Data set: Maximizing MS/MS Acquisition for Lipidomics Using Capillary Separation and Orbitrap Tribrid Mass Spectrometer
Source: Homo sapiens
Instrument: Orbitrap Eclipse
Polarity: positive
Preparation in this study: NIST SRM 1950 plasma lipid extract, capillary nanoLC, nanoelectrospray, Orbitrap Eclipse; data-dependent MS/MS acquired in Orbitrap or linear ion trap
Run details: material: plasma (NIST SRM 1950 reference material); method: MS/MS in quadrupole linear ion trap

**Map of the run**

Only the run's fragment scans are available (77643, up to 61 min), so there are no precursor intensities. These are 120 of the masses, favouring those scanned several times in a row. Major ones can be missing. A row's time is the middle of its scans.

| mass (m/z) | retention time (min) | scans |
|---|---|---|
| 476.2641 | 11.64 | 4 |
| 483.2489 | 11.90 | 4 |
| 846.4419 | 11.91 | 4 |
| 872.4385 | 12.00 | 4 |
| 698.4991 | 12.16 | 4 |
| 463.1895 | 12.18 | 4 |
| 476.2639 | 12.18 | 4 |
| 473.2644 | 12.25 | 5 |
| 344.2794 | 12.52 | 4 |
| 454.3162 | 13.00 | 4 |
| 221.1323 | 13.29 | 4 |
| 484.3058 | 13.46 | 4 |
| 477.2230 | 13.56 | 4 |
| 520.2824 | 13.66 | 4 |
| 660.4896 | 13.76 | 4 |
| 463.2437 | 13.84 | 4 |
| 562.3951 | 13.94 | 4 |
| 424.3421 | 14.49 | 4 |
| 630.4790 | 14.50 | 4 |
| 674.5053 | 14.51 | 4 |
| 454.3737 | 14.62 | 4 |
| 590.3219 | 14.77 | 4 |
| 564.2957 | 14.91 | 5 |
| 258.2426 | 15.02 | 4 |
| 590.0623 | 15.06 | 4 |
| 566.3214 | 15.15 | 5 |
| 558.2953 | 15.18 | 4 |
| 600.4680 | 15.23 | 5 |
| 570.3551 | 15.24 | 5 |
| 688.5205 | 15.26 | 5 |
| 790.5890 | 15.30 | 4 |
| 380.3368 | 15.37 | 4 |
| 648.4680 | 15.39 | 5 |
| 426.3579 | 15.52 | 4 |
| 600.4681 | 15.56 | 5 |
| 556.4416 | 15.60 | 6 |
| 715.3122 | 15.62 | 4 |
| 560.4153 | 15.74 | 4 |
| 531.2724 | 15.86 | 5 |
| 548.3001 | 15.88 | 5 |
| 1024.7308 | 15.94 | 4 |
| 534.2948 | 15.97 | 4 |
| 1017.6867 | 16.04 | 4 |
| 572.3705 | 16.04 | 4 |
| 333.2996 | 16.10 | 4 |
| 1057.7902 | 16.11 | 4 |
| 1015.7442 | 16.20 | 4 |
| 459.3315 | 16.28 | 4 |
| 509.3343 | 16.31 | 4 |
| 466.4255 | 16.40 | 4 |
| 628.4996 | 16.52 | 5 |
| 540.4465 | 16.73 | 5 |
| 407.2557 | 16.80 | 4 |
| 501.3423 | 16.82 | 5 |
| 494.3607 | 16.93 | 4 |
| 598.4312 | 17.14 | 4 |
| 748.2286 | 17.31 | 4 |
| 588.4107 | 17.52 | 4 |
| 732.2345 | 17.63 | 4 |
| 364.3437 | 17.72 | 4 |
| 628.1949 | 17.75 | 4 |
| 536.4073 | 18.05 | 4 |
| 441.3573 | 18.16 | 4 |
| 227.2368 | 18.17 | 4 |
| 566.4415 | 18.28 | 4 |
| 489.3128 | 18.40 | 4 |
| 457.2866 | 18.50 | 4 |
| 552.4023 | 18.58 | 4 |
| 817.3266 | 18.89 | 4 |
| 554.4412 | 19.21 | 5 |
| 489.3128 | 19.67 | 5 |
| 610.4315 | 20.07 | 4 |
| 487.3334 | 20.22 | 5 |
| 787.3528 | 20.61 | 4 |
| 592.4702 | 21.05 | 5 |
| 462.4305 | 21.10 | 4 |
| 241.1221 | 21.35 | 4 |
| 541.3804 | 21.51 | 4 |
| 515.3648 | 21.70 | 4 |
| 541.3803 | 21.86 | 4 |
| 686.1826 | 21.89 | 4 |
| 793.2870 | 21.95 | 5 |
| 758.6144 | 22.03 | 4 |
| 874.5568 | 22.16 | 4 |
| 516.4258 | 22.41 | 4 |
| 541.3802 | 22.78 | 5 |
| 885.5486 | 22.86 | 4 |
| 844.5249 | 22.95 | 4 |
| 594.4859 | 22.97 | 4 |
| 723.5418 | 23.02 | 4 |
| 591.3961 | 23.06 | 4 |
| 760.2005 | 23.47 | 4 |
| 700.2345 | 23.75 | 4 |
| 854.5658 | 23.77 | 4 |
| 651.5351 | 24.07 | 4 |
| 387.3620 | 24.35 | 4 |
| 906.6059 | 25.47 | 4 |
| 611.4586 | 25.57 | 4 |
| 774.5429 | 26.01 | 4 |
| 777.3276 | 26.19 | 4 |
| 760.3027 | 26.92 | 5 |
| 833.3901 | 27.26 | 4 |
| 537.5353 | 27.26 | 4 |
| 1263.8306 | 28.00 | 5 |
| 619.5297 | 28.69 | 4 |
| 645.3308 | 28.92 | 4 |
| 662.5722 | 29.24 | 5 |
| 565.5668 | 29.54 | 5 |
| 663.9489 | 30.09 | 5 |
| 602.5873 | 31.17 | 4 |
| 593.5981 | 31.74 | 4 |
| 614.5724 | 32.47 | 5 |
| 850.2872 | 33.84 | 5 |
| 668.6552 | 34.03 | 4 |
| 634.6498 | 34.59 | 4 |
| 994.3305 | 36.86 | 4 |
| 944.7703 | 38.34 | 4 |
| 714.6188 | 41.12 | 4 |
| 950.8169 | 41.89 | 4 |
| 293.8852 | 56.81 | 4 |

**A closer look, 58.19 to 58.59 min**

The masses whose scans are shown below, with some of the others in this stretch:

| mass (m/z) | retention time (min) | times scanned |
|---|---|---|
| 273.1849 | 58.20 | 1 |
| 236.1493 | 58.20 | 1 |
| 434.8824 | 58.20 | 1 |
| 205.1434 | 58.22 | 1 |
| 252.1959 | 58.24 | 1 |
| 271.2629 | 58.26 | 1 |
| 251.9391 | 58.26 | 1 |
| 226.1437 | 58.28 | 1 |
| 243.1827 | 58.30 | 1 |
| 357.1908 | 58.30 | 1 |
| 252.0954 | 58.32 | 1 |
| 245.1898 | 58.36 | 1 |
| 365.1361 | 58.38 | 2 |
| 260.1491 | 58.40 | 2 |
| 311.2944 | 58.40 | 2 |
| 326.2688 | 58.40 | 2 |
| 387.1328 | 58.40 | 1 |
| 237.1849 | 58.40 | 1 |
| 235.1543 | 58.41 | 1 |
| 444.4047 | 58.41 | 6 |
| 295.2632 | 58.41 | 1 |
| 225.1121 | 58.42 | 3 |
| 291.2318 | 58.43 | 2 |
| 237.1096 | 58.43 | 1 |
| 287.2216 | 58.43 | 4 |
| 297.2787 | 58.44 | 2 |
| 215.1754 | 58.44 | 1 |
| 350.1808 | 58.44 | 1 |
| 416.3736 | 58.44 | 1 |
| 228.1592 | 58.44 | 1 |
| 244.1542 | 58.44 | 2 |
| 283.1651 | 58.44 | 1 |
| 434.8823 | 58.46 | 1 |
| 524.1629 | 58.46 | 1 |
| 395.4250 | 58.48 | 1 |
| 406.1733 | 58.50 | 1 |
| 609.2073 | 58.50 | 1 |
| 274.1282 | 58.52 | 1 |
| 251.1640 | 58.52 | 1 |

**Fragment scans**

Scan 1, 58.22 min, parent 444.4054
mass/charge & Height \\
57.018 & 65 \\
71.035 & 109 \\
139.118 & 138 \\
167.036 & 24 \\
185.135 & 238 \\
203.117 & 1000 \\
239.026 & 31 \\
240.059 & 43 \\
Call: Ion formula C26H54NO4+; adduct and structure open. This scan alone may not settle the call.

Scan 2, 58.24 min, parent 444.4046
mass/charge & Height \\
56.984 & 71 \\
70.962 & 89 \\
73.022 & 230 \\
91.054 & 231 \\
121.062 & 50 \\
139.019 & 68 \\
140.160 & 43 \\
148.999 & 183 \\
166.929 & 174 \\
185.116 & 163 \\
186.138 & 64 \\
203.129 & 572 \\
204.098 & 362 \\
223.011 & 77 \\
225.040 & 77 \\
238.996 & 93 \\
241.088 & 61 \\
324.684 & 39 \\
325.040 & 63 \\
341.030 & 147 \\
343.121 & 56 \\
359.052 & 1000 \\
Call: Best ion formula, uncertain: C26H54NO4+. Much of the strong signal is not assigned to this ion.

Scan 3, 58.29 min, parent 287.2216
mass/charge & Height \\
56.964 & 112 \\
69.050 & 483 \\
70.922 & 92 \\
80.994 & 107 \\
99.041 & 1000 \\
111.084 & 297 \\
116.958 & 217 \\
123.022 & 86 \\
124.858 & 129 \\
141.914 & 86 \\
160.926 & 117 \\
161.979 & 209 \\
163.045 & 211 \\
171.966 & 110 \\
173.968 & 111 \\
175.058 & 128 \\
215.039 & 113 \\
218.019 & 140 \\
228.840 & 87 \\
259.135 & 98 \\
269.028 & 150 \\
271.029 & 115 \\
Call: Best ion formula, uncertain: C16H31O4+. Much of the strong signal is not assigned to this ion.

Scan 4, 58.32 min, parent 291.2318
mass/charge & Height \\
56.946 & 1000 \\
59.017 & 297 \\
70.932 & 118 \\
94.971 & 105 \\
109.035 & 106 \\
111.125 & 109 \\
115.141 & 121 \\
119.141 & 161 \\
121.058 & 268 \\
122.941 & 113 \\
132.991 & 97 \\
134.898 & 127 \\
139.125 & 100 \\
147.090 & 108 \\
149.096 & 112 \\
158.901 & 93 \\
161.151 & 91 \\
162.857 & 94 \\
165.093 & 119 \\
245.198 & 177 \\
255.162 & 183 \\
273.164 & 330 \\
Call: Best ion formula, uncertain: C19H31O2+. Much of the strong signal is not assigned to this ion.

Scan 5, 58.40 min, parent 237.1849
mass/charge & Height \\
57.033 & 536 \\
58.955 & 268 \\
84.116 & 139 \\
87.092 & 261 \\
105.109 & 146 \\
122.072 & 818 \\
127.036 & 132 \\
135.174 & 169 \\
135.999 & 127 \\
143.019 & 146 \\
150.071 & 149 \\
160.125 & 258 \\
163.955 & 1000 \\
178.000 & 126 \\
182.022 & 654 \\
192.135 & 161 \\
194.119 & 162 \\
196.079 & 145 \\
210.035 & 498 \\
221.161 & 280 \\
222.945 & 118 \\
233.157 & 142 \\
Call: Best ion formula, uncertain: C15H25O2+. Much of the strong signal is not assigned to this ion.

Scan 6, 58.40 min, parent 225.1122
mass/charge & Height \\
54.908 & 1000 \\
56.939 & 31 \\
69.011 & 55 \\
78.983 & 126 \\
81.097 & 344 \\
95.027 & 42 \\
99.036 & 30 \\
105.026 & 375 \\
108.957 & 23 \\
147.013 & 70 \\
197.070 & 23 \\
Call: Ion formula C12H17O4+; adduct and structure open. This scan alone may not settle the call.

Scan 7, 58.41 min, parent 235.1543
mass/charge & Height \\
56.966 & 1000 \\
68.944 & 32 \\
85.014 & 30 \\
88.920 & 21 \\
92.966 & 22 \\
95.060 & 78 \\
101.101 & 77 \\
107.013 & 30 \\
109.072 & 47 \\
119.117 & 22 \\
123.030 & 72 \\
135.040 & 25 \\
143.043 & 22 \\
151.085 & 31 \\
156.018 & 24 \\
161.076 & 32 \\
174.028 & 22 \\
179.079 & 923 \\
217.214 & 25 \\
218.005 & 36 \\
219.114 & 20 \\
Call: Ion formula C11H23O5+; adduct and structure open. This scan alone may not settle the call.

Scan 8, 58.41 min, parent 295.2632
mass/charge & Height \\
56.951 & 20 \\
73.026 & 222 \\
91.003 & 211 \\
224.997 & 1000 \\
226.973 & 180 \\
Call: Likely siloxane background ion. This scan alone may not settle the call.

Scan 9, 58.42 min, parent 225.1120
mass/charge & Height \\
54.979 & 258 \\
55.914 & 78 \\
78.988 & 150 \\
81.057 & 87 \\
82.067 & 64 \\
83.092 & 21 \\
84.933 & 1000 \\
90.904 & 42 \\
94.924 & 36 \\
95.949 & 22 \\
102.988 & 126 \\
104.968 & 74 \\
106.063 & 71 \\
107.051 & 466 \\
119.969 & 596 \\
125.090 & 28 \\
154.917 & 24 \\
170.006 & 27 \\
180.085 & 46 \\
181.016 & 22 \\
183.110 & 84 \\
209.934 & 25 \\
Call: Ion formula C12H17O4+; adduct and structure open. This scan alone may not settle the call. Much of the strong signal is not assigned to this ion.

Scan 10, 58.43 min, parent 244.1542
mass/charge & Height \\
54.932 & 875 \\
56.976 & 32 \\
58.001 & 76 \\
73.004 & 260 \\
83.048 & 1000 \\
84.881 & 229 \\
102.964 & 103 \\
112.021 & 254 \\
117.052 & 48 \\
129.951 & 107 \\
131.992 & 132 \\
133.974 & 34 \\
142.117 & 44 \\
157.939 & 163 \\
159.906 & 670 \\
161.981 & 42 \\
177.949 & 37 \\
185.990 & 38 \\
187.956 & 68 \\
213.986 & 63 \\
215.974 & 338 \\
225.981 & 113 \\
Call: Best ion formula, uncertain: C12H22NO4+. Much of the strong signal is not assigned to this ion.

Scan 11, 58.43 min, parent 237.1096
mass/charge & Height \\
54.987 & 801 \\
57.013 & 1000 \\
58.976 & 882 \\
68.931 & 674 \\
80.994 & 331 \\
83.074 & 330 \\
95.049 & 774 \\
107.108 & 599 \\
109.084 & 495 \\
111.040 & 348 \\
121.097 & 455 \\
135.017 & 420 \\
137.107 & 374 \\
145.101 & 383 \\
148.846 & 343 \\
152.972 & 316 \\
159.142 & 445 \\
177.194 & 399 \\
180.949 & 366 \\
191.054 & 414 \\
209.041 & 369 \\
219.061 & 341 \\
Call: Not annotated.

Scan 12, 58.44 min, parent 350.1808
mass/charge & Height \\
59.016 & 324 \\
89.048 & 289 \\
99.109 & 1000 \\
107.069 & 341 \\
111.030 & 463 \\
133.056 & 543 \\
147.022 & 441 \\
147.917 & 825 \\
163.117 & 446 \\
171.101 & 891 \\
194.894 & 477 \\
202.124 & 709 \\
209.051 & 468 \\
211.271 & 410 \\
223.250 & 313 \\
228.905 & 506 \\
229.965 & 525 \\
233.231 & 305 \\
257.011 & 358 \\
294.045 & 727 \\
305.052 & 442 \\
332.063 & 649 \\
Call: No annotation.

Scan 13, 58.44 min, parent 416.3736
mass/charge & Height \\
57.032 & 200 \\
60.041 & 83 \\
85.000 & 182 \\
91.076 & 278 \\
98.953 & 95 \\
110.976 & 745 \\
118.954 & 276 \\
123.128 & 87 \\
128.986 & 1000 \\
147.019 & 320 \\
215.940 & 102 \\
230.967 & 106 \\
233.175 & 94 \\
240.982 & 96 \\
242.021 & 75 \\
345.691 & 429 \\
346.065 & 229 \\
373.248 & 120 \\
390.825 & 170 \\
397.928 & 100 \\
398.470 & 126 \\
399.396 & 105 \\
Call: Best ion formula, uncertain: C24H50NO4+. Much of the strong signal is not assigned to this ion.

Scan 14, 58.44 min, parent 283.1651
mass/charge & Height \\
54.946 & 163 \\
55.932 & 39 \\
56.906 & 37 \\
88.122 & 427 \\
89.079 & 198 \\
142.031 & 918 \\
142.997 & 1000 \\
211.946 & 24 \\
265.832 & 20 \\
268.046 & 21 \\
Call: Best ion formula, uncertain: C14H23N2O4+. This scan alone may not settle the call. Much of the strong signal is not assigned to this ion.

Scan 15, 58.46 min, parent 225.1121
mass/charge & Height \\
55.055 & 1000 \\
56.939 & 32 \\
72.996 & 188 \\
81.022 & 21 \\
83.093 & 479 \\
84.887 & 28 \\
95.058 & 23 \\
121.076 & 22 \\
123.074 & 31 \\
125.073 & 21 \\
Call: C12H17O4+; most likely C12H16O4 as [M+H]+. No structure assigned. This scan alone may not settle the call.
Chance of each structure for C12H16O4 [M+H]+: (2-prop-2-enoyloxycyclohexyl) prop-2-enoate, C=CC(=O)OC1CCCCC1OC(=O)C=C 15% | (4-prop-2-enoyloxycyclohexyl) prop-2-enoate, C=CC(=O)OC1CCC(OC(=O)C=C)CC1 7% | (3-prop-2-enoyloxycyclohexyl) prop-2-enoate, C=CC(=O)OC1CCCC(OC(=O)C=C)C1 3% | something else 75%
Annotated peaks: 55.055 C4H7+ loss of C8H10O4

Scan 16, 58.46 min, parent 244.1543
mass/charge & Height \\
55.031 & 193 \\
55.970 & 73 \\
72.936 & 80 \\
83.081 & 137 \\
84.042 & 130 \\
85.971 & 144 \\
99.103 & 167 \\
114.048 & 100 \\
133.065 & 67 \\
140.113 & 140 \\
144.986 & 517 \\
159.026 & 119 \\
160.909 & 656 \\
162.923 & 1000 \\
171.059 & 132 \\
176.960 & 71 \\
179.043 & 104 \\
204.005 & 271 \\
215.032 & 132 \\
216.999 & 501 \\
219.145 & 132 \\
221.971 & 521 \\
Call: Best ion formula, uncertain: C12H22NO4+. Much of the strong signal is not assigned to this ion.

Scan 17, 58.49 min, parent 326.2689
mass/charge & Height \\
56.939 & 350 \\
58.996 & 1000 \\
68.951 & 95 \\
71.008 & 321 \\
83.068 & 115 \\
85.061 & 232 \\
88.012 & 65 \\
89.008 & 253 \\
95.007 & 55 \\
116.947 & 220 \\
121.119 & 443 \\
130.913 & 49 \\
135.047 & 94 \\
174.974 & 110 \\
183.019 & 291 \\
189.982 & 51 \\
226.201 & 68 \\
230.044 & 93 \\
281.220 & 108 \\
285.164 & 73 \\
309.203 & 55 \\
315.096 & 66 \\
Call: Best ion formula, uncertain: C19H36NO3+. Much of the strong signal is not assigned to this ion.

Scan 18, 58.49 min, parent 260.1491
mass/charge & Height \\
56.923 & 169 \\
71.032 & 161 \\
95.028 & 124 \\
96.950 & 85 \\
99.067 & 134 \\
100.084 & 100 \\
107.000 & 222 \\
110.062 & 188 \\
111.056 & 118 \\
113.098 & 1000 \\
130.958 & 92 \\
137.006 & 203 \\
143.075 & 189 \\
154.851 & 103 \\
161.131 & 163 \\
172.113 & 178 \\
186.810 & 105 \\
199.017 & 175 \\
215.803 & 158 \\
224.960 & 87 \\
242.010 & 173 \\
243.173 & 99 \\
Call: Best ion formula, uncertain: C12H22NO5+. Much of the strong signal is not assigned to this ion.

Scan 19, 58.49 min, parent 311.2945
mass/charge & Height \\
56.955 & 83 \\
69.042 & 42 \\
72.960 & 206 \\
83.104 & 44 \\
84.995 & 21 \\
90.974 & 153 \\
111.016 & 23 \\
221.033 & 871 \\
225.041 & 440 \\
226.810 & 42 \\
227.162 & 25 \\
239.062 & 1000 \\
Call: Best ion formula, uncertain: C20H39O2+. Much of the strong signal is not assigned to this ion.

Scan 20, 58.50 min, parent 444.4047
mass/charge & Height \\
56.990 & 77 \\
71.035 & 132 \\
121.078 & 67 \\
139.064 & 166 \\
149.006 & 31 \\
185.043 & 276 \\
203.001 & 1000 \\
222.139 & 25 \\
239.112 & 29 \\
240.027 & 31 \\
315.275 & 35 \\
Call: Ion formula C26H54NO4+; adduct and structure open. This scan alone may not settle the call. Much of the strong signal is not assigned to this ion.

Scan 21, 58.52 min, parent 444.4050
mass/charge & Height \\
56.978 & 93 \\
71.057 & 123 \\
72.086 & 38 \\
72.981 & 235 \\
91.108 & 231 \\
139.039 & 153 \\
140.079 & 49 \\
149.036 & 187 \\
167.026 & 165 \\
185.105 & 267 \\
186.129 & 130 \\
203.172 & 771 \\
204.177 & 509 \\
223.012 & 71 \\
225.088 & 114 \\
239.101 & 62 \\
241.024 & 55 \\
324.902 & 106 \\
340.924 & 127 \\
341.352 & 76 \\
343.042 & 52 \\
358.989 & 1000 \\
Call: Ion formula C26H54NO4+; adduct and structure open. This scan alone may not settle the call. Much of the strong signal is not assigned to this ion.

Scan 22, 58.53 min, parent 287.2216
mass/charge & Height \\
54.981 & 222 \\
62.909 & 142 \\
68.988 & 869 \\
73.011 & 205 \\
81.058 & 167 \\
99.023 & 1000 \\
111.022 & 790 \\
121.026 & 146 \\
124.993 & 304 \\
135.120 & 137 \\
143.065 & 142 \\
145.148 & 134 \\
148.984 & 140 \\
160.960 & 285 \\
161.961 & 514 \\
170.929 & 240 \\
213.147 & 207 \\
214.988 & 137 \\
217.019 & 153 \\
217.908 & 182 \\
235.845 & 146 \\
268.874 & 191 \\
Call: Best ion formula, uncertain: C16H31O4+. Much of the strong signal is not assigned to this ion.

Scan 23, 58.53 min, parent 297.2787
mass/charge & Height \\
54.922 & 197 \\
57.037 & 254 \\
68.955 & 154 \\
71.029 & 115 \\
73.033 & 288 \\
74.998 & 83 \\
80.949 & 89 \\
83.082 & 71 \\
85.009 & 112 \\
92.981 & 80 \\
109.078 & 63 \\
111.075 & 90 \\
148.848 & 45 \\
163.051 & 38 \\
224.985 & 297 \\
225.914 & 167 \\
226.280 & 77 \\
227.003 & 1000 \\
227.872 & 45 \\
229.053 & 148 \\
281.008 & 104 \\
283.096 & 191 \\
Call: Best ion formula, uncertain: C19H37O2+. Much of the strong signal is not assigned to this ion.

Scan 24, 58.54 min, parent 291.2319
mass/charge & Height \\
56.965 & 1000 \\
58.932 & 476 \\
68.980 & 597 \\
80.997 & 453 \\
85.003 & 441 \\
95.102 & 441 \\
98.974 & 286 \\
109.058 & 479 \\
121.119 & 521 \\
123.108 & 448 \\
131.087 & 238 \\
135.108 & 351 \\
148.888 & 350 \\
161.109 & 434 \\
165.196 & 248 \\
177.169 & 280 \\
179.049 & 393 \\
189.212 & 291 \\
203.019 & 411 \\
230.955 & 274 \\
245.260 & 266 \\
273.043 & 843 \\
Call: Best ion formula, uncertain: C19H31O2+. Much of the strong signal is not assigned to this ion.

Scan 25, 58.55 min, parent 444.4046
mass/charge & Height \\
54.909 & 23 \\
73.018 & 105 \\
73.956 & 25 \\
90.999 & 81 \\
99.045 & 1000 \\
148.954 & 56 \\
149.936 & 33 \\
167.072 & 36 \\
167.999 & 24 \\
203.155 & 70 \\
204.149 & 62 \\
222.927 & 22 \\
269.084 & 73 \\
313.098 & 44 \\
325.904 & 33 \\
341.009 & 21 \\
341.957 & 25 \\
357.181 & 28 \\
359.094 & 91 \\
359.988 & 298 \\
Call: Ion formula C26H54NO4+; adduct and structure open. This scan alone may not settle the call.

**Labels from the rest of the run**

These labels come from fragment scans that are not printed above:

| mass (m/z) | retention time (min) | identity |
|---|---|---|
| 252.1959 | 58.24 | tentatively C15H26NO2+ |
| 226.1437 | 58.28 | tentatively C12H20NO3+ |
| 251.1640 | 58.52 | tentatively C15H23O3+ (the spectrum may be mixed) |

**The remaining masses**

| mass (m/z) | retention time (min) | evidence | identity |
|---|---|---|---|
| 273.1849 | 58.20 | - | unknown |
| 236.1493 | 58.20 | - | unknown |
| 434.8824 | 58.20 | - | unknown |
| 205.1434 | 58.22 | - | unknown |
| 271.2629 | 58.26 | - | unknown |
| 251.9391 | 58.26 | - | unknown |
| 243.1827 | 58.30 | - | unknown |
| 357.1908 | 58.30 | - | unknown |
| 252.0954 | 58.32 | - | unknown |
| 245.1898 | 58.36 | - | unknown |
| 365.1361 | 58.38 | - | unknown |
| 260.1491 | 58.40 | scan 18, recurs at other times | tentatively C12H22NO5+ (the spectrum may be mixed) (perhaps background, or a peak's tail) |
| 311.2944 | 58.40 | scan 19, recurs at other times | tentatively C20H39O2+ (the spectrum may be mixed) (perhaps background, or a peak's tail) |
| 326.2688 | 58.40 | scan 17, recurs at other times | tentatively C19H36NO3+ (the spectrum may be mixed) (perhaps background, or a peak's tail) |
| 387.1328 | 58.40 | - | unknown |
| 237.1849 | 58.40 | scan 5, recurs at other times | tentatively C15H25O2+ (the spectrum may be mixed) (perhaps background, or a peak's tail) |
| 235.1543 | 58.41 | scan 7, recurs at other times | probably C11H23O5+ (perhaps background, or a peak's tail) |
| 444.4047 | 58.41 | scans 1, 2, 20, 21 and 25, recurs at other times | probably C26H54NO4+ (perhaps background, or a peak's tail) |
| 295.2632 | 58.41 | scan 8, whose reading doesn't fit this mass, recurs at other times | unknown (perhaps background, or a peak's tail) |
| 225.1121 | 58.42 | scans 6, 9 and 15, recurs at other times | probably C12H16O4 [M+H]+ (perhaps background, or a peak's tail) |
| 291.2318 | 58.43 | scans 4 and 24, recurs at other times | tentatively C19H31O2+ (the spectrum may be mixed) (perhaps background, or a peak's tail) |
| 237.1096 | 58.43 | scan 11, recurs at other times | unknown (perhaps background, or a peak's tail) |
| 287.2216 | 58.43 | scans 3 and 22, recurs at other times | tentatively C16H31O4+ (the spectrum may be mixed) (perhaps background, or a peak's tail) |
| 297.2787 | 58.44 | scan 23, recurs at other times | tentatively C19H37O2+ (the spectrum may be mixed) (perhaps background, or a peak's tail) |
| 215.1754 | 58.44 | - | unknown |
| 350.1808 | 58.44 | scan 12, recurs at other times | unknown (perhaps background, or a peak's tail) |
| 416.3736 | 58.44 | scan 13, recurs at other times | tentatively C24H50NO4+ (the spectrum may be mixed) (perhaps background, or a peak's tail) |
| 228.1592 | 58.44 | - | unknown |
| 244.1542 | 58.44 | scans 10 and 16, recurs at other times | tentatively C12H22NO4+ (the spectrum may be mixed) (perhaps background, or a peak's tail) |
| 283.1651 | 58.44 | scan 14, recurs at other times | tentatively C14H23N2O4+ (the spectrum may be mixed) (perhaps background, or a peak's tail) |
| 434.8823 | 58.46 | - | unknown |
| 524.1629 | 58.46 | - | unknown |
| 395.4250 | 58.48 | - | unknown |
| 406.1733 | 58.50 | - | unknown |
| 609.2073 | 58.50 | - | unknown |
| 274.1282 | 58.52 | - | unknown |